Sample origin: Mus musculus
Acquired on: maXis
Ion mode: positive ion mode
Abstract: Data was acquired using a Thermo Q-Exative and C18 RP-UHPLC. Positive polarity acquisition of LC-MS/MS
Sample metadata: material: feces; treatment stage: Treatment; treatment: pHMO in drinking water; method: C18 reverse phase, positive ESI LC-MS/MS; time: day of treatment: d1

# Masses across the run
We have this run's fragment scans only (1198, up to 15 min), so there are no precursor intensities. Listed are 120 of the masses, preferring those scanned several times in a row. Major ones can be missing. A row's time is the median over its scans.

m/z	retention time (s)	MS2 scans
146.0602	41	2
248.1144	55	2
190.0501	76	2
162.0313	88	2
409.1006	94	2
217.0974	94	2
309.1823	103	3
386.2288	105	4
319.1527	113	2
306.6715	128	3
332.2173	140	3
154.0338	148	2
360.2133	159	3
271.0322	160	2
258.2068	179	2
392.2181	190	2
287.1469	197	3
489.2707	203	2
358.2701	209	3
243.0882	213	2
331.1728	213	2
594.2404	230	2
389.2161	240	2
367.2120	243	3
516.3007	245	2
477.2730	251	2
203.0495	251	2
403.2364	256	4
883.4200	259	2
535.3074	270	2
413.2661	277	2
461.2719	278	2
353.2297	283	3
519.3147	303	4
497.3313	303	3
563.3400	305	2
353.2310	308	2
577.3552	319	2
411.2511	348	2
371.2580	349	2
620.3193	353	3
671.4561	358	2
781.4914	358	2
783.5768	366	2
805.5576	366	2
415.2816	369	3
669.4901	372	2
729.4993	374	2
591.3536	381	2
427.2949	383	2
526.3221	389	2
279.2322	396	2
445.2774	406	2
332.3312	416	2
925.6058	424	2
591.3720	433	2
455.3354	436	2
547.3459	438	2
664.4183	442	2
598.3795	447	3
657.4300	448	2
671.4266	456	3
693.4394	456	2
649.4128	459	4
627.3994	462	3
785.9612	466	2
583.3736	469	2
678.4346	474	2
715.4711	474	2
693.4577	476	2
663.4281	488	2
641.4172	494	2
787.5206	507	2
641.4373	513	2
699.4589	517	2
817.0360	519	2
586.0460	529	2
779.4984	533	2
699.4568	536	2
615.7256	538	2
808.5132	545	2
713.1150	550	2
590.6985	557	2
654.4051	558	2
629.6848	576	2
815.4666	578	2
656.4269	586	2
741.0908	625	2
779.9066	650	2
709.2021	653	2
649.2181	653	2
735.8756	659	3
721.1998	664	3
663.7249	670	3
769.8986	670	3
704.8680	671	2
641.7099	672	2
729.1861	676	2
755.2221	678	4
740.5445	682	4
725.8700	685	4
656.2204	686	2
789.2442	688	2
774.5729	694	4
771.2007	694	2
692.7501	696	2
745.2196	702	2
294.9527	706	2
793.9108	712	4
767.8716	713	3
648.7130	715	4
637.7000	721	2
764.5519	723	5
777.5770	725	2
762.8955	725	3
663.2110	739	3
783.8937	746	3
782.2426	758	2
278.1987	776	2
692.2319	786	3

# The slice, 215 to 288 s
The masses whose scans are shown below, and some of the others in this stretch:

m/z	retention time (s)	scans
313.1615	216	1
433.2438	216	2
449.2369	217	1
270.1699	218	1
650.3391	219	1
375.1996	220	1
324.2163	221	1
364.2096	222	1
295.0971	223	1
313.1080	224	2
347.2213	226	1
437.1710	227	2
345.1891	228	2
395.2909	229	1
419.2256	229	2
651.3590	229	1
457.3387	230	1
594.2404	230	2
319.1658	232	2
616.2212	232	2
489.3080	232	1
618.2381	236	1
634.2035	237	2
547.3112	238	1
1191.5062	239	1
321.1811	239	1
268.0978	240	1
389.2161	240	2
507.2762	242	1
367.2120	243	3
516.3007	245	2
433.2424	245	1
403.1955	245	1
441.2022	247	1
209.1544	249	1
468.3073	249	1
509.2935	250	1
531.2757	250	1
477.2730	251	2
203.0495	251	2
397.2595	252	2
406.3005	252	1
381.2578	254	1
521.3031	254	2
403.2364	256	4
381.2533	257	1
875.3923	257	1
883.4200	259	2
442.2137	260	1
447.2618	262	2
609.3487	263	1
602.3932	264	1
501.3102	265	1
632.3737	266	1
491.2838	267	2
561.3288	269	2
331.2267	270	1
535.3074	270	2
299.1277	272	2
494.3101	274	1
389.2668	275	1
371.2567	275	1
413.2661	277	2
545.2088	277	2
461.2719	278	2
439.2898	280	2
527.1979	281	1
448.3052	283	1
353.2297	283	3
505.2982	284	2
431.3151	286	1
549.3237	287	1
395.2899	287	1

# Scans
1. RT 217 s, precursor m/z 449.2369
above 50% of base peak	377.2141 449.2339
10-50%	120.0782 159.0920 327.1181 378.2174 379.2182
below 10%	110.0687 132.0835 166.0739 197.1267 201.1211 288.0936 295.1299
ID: Unknown.

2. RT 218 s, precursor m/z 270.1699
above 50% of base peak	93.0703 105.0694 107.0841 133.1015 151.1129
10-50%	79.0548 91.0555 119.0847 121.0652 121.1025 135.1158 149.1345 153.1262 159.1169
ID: Composition C14H24NO4+; not identified further.
Fragment ions:
79.0548 = C6H7+
91.0555 = C7H7+
93.0703 = C7H9+
105.0694 = C8H9+
119.0847 = C9H11+
121.0652 = C8H9O+
121.1025 = C9H13+
133.1015 = C10H13+
135.1158 = C10H15+
151.1129 = C10H15O+
153.1262 = C10H17O+
159.1169 = C12H15+

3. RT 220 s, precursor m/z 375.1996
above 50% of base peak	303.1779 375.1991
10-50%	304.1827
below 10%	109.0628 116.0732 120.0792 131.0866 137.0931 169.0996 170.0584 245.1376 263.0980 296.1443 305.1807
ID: C16H32NaO8+; most likely C16H32O8 as [M+Na]+. No structure assigned. Class: Carboxylic acids and derivatives.
Structure candidates for C16H32O8 [M+Na]+, most likely first:
CCCOCCOCCOCCOCCOCCOCCC(=O)O: 9%
CC(C)OCCOCCOCCOCCOCCOCCC(=O)O: 4%
not listed: 87%

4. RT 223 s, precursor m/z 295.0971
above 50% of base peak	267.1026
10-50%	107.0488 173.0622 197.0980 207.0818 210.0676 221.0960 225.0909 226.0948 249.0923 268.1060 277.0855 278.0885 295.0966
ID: Composition C18H15O4+; not identified further.
Fragment ions:
107.0488 = C7H7O+
207.0818 = C15H11O+
221.0960 = C16H13O+
225.0909 = C15H13O2+
249.0923 = C17H13O2+
267.1026 = C17H15O3+
277.0855 = C18H13O3+
295.0966 = precursor

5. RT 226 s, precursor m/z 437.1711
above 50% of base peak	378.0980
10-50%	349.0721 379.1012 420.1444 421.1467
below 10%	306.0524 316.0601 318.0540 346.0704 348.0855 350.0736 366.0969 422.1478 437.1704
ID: Losses from the precursor: NH3 to 420.1444, C3H9N to 378.0980. Formula candidates: C24H25N2O6+ 0.86. If C24H25N2O6+: peaks explained: 420.1444 C24H22NO6+, 378.0980 C21H16NO6+, 366.0969 C20H16NO6+, 349.0721 C20H13O6+, 348.0855 C20H14NO5+.

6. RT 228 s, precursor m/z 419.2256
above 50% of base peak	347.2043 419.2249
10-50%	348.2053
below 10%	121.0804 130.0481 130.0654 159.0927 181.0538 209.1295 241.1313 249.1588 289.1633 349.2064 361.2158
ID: C18H36NaO9+; most likely C18H36O9 as [M+Na]+. No structure assigned.
Structure candidates for C18H36O9 [M+Na]+, most likely first:
CCCOCCOCCOCCOCCOCCOCCOCCC(=O)O: 6%
O=C(O)CCOCCCOCCCOCCCOCCCOCC(O)CO (in silico): 4%
CC(C)OCCOCCOCCOCCOCCOCCOCCC(=O)O: 4%
COCCOCCOCCOCCOCCCOCCCOCCC(=O)O (in silico): 3%
not listed: 83%

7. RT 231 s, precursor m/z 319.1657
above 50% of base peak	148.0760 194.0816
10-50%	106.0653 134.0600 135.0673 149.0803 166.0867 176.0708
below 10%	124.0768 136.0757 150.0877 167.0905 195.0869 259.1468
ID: C17H23N2O4+; most likely C17H22N2O4 as [M+H]+. No structure assigned.
Fragment ions:
106.0653 = C7H8N+
124.0768 = C7H10NO+
134.0600 = C8H8NO+
136.0757 = C8H10NO+
148.0760 = C9H10NO+
166.0867 = C9H12NO2+
176.0708 = C10H10NO2+
194.0816 = C10H12NO3+

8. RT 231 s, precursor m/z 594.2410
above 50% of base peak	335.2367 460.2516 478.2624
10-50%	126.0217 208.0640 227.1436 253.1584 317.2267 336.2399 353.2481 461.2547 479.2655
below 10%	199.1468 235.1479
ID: C26H44NO10S2+; most likely C26H43NO10S2 as [M+H]+. No structure assigned.
Fragment ions:
126.0217 = C2H8NO3S+
199.1468 = C15H19+
208.0640 = C7H14NO4S+
227.1436 = C16H19O+
235.1479 = C18H19+
253.1584 = C18H21O+
317.2267 = C24H29+
335.2367 = C24H31O+
Structure candidates for C26H43NO10S2 [M+H]+, most likely first:
CC(CCC(=O)NCCS(=O)(=O)O)C1CCC2C3C(=O)CC4CC(OS(=O)(=O)O)CCC4(C)C3CC(O)C12C (in silico): 4%
CC(CCC(=O)NCCS(=O)(=O)O)C1CCC2C3C(OS(=O)(=O)O)CC4CC(=O)CCC4(C)C3CC(O)C12C (in silico): 3%
CC(CCC(=O)NCCS(=O)(=O)O)C1CCC2C3C(O)CC4CC(=O)CCC4(C)C3CC(OS(=O)(=O)O)C12C (in silico): 3%
not listed: 90%

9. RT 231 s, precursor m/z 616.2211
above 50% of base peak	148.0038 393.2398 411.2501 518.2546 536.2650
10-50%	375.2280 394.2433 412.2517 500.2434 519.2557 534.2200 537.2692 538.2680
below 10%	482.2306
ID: Elutes with scan 8, and the two masses fit one molecule, C26H43NO10S2, as [M+H]+ there and [M+Na]+ here. The ion is then C26H43NNaO10S2+.
Fragment ions:
411.2501 = C24H36NaO4+
518.2546 = C26H41NNaO6S+
536.2650 = C26H43NNaO7S+

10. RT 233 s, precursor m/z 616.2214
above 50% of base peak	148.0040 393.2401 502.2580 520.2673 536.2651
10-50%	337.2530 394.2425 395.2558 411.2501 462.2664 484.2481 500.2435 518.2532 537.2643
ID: Elutes with scan 8, and together they fit one molecule, C26H43NO10S2, as [M+H]+ there and [M+Na]+ here. That would make the ion C26H43NNaO10S2+.
Fragment ions:
411.2501 = C24H36NaO4+
518.2532 = C26H41NNaO6S+
520.2673 = C26H43NNaO6S+
536.2651 = C26H43NNaO7S+
537.2643 = C26H42NaO10+

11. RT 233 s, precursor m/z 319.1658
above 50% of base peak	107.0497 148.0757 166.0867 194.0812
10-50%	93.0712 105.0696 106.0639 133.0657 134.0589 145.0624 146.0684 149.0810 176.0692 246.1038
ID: Best ion formula, uncertain: C17H23N2O4+.
Fragment ions:
93.0712 = C7H9+
105.0696 = C8H9+
106.0639 = C7H8N+
107.0497 = C7H7O+
133.0657 = C9H9O+
134.0589 = C8H8NO+
148.0757 = C9H10NO+
166.0867 = C9H12NO2+
176.0692 = C10H10NO2+
194.0812 = C10H12NO3+

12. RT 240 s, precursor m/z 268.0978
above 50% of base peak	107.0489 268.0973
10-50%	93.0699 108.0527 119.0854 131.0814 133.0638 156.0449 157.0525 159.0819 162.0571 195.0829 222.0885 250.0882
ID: Losses from the precursor: H2O to 250.0882. Low-mass fragments fit 119.0854 C9H11+, 93.0699 C7H9+.

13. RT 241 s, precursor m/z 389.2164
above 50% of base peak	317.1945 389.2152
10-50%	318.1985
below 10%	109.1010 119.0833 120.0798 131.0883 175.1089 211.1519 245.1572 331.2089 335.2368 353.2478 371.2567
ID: [M+Na]+ of C17H34O8; best candidate, uncertain: CCCCOCCOCCOCCOCCOCCOCCC(=O)O. A better scan would help confirm this.
Structure candidates for C17H34O8 [M+Na]+, most likely first:
CCCCOCCOCCOCCOCCOCCOCCC(=O)O: 64%
not listed: 36%

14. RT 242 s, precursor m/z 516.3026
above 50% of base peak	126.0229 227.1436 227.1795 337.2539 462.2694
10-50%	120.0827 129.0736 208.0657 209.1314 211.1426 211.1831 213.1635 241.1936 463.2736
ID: Tentatively Taurocholic acid, CC(CCC(=O)NCCS(=O)(=O)O)C1CCC2C3C(O)CC4CC(O)CCC4(C)C3CC(O)C12C or a related isomer (C26H45NO7S, [M+H]+). Class: Steroids and steroid derivatives.
Fragment ions:
126.0229 = C2H8NO3S+
129.0736 = C7H13S+
209.1314 = C16H17+
213.1635 = C16H21+
227.1436 = C16H19O+
227.1795 = C17H23+
241.1936 = C18H25+
462.2694 = C26H40NO4S+
463.2736 = C23H43O7S+

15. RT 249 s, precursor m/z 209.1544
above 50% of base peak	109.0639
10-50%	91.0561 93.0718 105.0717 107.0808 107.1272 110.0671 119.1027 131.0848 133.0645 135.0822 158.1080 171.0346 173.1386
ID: Best ion formula, uncertain: C13H21O2+. Some main peaks are unassigned, so the spectrum may be mixed.

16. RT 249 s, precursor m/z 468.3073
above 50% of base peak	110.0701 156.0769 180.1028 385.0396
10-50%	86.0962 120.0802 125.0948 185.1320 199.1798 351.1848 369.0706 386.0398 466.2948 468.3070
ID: Best ion formula, uncertain: C24H42N3O6+. A better scan would help confirm this.
Fragment ions:
86.0962 = C5H12N+
110.0701 = C5H8N3+
120.0802 = C8H10N+
156.0769 = C6H10N3O2+
180.1028 = C10H14NO2+
185.1320 = C14H17+
199.1798 = C11H23N2O+
468.3070 = precursor

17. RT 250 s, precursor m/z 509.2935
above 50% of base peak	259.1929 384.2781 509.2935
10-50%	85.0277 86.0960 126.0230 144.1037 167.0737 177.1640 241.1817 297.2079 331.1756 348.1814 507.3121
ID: Low-mass fragments fit 86.0960 C5H12N+.

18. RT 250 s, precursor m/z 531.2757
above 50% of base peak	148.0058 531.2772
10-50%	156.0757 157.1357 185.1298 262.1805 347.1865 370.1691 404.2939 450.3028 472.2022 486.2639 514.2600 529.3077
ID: Best ion formula, uncertain: C22H39N6O9+. This spectrum alone may not be enough to confirm it.

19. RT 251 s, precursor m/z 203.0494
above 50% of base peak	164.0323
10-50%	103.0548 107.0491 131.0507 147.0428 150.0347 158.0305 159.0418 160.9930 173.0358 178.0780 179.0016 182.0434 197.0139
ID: No confident match or formula.

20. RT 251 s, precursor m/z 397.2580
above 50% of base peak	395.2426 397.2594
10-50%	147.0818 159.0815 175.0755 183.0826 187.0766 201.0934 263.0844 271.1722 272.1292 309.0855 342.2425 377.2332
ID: Best ion formula, uncertain: C22H37O6+.

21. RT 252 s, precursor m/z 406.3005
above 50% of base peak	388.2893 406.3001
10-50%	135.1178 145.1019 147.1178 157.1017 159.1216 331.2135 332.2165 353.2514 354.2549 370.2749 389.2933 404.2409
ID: Losses from the precursor: H2O to 388.2893. Low-mass fragments fit 157.1017 C12H13+, 147.1178 C11H15+, 145.1019 C11H13+, 135.1178 C10H15+. Formula candidates: C21H44NO4S+ 0.25.

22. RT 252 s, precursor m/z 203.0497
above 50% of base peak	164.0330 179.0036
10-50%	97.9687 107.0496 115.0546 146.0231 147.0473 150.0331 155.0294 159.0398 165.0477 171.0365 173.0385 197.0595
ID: Losses from the precursor: CH2O to 173.0385.

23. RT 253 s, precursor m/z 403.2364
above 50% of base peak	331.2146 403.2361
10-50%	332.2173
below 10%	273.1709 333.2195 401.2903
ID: Best ion formula, uncertain: C26H31N2O2+. A better scan would help confirm this.
Fragment ions:
331.2146 = C23H27N2+
403.2361 = precursor
Structure candidates for C26H30N2O2 [M+H]+, most likely first:
CCOC(=O)c1cnc2c(ccc3ccccc32)c1N1CC2(C)CC1CC(C)(C)C2: 15%
not listed: 85%

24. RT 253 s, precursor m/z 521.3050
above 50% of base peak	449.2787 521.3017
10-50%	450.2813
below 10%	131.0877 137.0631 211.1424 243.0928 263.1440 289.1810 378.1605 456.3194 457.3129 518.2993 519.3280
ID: Formula candidates: C28H45N2O5S+ 0.12.

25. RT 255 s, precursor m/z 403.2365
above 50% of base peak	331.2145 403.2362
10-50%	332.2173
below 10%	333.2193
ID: Best ion formula, uncertain: C26H31N2O2+. A better scan would help confirm this.
Fragment ions:
331.2145 = C23H27N2+
403.2362 = precursor
Structure candidates for C26H30N2O2 [M+H]+, most likely first:
CCOC(=O)c1cnc2c(ccc3ccccc32)c1N1CC2(C)CC1CC(C)(C)C2: 15%
not listed: 85%

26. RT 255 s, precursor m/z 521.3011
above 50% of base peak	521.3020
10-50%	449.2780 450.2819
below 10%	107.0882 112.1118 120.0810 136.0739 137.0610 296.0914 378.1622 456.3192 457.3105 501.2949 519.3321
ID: Low-mass fragments fit 137.0610 C8H9O2+, 120.0810 C8H10N+, 112.1118 C7H14N+.

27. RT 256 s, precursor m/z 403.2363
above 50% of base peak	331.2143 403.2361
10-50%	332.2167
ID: Best ion formula, uncertain: C26H31N2O2+. A better scan would help confirm this.
Fragment ions:
331.2143 = C23H27N2+
403.2361 = precursor
Structure candidates for C26H30N2O2 [M+H]+, most likely first:
CCOC(=O)c1cnc2c(ccc3ccccc32)c1N1CC2(C)CC1CC(C)(C)C2: 15%
not listed: 85%

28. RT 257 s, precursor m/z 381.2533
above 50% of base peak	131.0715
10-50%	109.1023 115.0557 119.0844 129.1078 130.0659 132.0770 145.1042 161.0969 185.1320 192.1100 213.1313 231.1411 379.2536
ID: Best ion formula, uncertain: C24H33N2O2+.

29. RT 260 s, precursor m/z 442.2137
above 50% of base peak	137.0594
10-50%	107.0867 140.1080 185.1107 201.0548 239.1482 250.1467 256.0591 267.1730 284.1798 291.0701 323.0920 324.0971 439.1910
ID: Low-mass fragments fit 140.1080 C8H14NO+, 107.0867 C8H11+.

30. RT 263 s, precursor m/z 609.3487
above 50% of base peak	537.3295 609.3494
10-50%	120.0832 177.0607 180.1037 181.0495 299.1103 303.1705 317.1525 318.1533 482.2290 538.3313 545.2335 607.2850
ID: Unknown.

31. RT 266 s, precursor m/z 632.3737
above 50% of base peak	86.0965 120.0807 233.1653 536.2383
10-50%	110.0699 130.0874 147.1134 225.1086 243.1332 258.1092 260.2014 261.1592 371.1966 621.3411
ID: Low-mass fragments fit 130.0874 C6H12NO2+, 120.0807 C8H10N+, 86.0965 C5H12N+.

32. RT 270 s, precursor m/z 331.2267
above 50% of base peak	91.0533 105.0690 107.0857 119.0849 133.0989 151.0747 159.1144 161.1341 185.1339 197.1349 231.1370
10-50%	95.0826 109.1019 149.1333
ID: Composition C21H31O3+; not identified further.

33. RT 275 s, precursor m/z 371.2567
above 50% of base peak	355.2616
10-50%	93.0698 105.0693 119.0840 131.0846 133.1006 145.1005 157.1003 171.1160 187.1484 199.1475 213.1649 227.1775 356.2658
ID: Level 3: related to the [M+H-2H2O]+ ion of Cygnocholic acid, CC(CCC(=O)O)C1CC(O)C2C3C(O)CC4CC(O)CCC4(C)C3CCC12C, with -H2 (-2.0157 Da). Ion formula C24H35O3+. Treat the relationship as a lead only.
Fragment ions:
93.0698 = C7H9+
105.0693 = C8H9+
131.0846 = C10H11+
133.1006 = C10H13+
145.1005 = C11H13+
157.1003 = C12H13+
171.1160 = C13H15+
187.1484 = C14H19+
199.1475 = C15H19+
213.1649 = C16H21+

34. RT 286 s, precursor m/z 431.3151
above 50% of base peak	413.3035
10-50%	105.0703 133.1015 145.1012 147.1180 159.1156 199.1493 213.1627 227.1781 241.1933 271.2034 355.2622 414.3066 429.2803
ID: Composition C27H43O4+; not identified further.
Fragment ions:
105.0703 = C8H9+
133.1015 = C10H13+
145.1012 = C11H13+
147.1180 = C11H15+
159.1156 = C12H15+
199.1493 = C15H19+
213.1627 = C16H21+
227.1781 = C17H23+
241.1933 = C18H25+
271.2034 = C19H27O+
355.2622 = C24H35O2+
413.3035 = C27H41O3+
Structure candidates, most likely first:
CC(CCCC(C)(O)C(=O)O)C1CCC2C3C(O)CC4CC(O)CCC4(C)C3CC(O)C12C as [M+H-2H2O]+: 12%
CC(=CCCC(C)C1CCC2C3C(O)CC4CC(O)CCC4(C)C3CC(O)C12C)C(=O)O as [M+H-H2O]+: 4%
CC(CCC(O)C(C)C(=O)O)C1CCC2C3C(O)CC4CC(O)CCC4(C)C3CC(O)C12C as [M+H-2H2O]+: 3%
not listed: 81%

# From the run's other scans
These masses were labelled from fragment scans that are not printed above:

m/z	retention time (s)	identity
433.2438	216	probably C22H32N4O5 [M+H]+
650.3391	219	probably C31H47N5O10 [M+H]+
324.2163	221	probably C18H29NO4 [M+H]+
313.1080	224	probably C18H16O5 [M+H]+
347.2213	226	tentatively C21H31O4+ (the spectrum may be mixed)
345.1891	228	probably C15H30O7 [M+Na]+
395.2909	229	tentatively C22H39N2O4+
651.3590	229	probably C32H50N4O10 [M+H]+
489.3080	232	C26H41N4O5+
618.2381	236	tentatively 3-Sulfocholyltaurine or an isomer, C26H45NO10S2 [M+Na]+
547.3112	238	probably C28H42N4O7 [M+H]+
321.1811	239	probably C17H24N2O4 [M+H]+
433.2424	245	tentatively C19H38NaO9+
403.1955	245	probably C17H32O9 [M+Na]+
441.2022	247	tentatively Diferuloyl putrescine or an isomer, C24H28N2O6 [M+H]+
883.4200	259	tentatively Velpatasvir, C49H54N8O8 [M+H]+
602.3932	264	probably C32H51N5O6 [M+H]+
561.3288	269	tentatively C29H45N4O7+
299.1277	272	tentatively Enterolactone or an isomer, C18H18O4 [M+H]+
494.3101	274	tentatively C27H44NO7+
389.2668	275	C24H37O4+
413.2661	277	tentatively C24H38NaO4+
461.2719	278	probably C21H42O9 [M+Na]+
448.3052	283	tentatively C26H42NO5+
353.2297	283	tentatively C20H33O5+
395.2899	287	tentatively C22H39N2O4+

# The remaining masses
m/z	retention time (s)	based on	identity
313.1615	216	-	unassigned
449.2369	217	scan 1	unassigned
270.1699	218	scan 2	C14H24NO4+
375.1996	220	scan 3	probably C16H32O8 [M+Na]+
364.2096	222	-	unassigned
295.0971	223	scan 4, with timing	probably [M+H-H2O]+ of the molecule that gives 313.1080 (C18H16O5)
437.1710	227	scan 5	unassigned
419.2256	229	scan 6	probably C18H36O9 [M+Na]+
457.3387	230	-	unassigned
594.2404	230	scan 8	probably C26H43NO10S2 [M+H]+
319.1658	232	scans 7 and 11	probably C17H22N2O4 [M+H]+
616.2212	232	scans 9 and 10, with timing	probably [M+Na]+ of the molecule that gives 594.2404 (C26H43NO10S2)
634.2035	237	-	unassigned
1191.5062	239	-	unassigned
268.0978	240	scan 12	unassigned
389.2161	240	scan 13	tentatively CCCCOCCOCCOCCOCCOCCOCCC(=O)O, C17H34O8 [M+Na]+, usually a lab contaminant
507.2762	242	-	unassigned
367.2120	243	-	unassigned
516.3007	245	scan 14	tentatively Taurocholic acid or an isomer, C26H45NO7S [M+H]+
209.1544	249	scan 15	tentatively C13H21O2+ (the spectrum may be mixed)
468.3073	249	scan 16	tentatively C24H42N3O6+
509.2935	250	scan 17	unassigned
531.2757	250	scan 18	tentatively C22H39N6O9+
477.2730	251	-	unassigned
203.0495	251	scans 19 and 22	unassigned
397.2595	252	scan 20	tentatively C22H37O6+
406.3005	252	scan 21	unassigned
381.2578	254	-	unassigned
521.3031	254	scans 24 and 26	unassigned
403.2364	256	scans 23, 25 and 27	tentatively C26H31N2O2+
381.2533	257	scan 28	tentatively C24H33N2O2+
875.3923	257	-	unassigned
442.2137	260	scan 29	unassigned
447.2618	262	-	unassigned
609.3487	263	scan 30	unassigned
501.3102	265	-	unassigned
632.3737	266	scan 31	unassigned
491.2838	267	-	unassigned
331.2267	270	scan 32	probably C21H31O3+
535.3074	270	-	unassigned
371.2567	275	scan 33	C24H35O3+
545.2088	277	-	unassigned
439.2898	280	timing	probably [M+H]+ of the molecule that gives 461.2719 (C21H42O9)
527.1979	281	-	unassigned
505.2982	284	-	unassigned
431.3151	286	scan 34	C27H43O4+
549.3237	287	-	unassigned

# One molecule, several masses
- At 224 s, 2 masses probably come from one molecule, C18H16O5: 313.1080 [M+H]+ and 295.0971 [M+H-H2O]+.
- At 230 s, 2 masses probably come from one molecule, C26H43NO10S2: 594.2404 [M+H]+ and 616.2212 [M+Na]+.
- At 278 s, 2 masses probably come from one molecule, C21H42O9: 461.2719 [M+Na]+ and 439.2898 [M+H]+.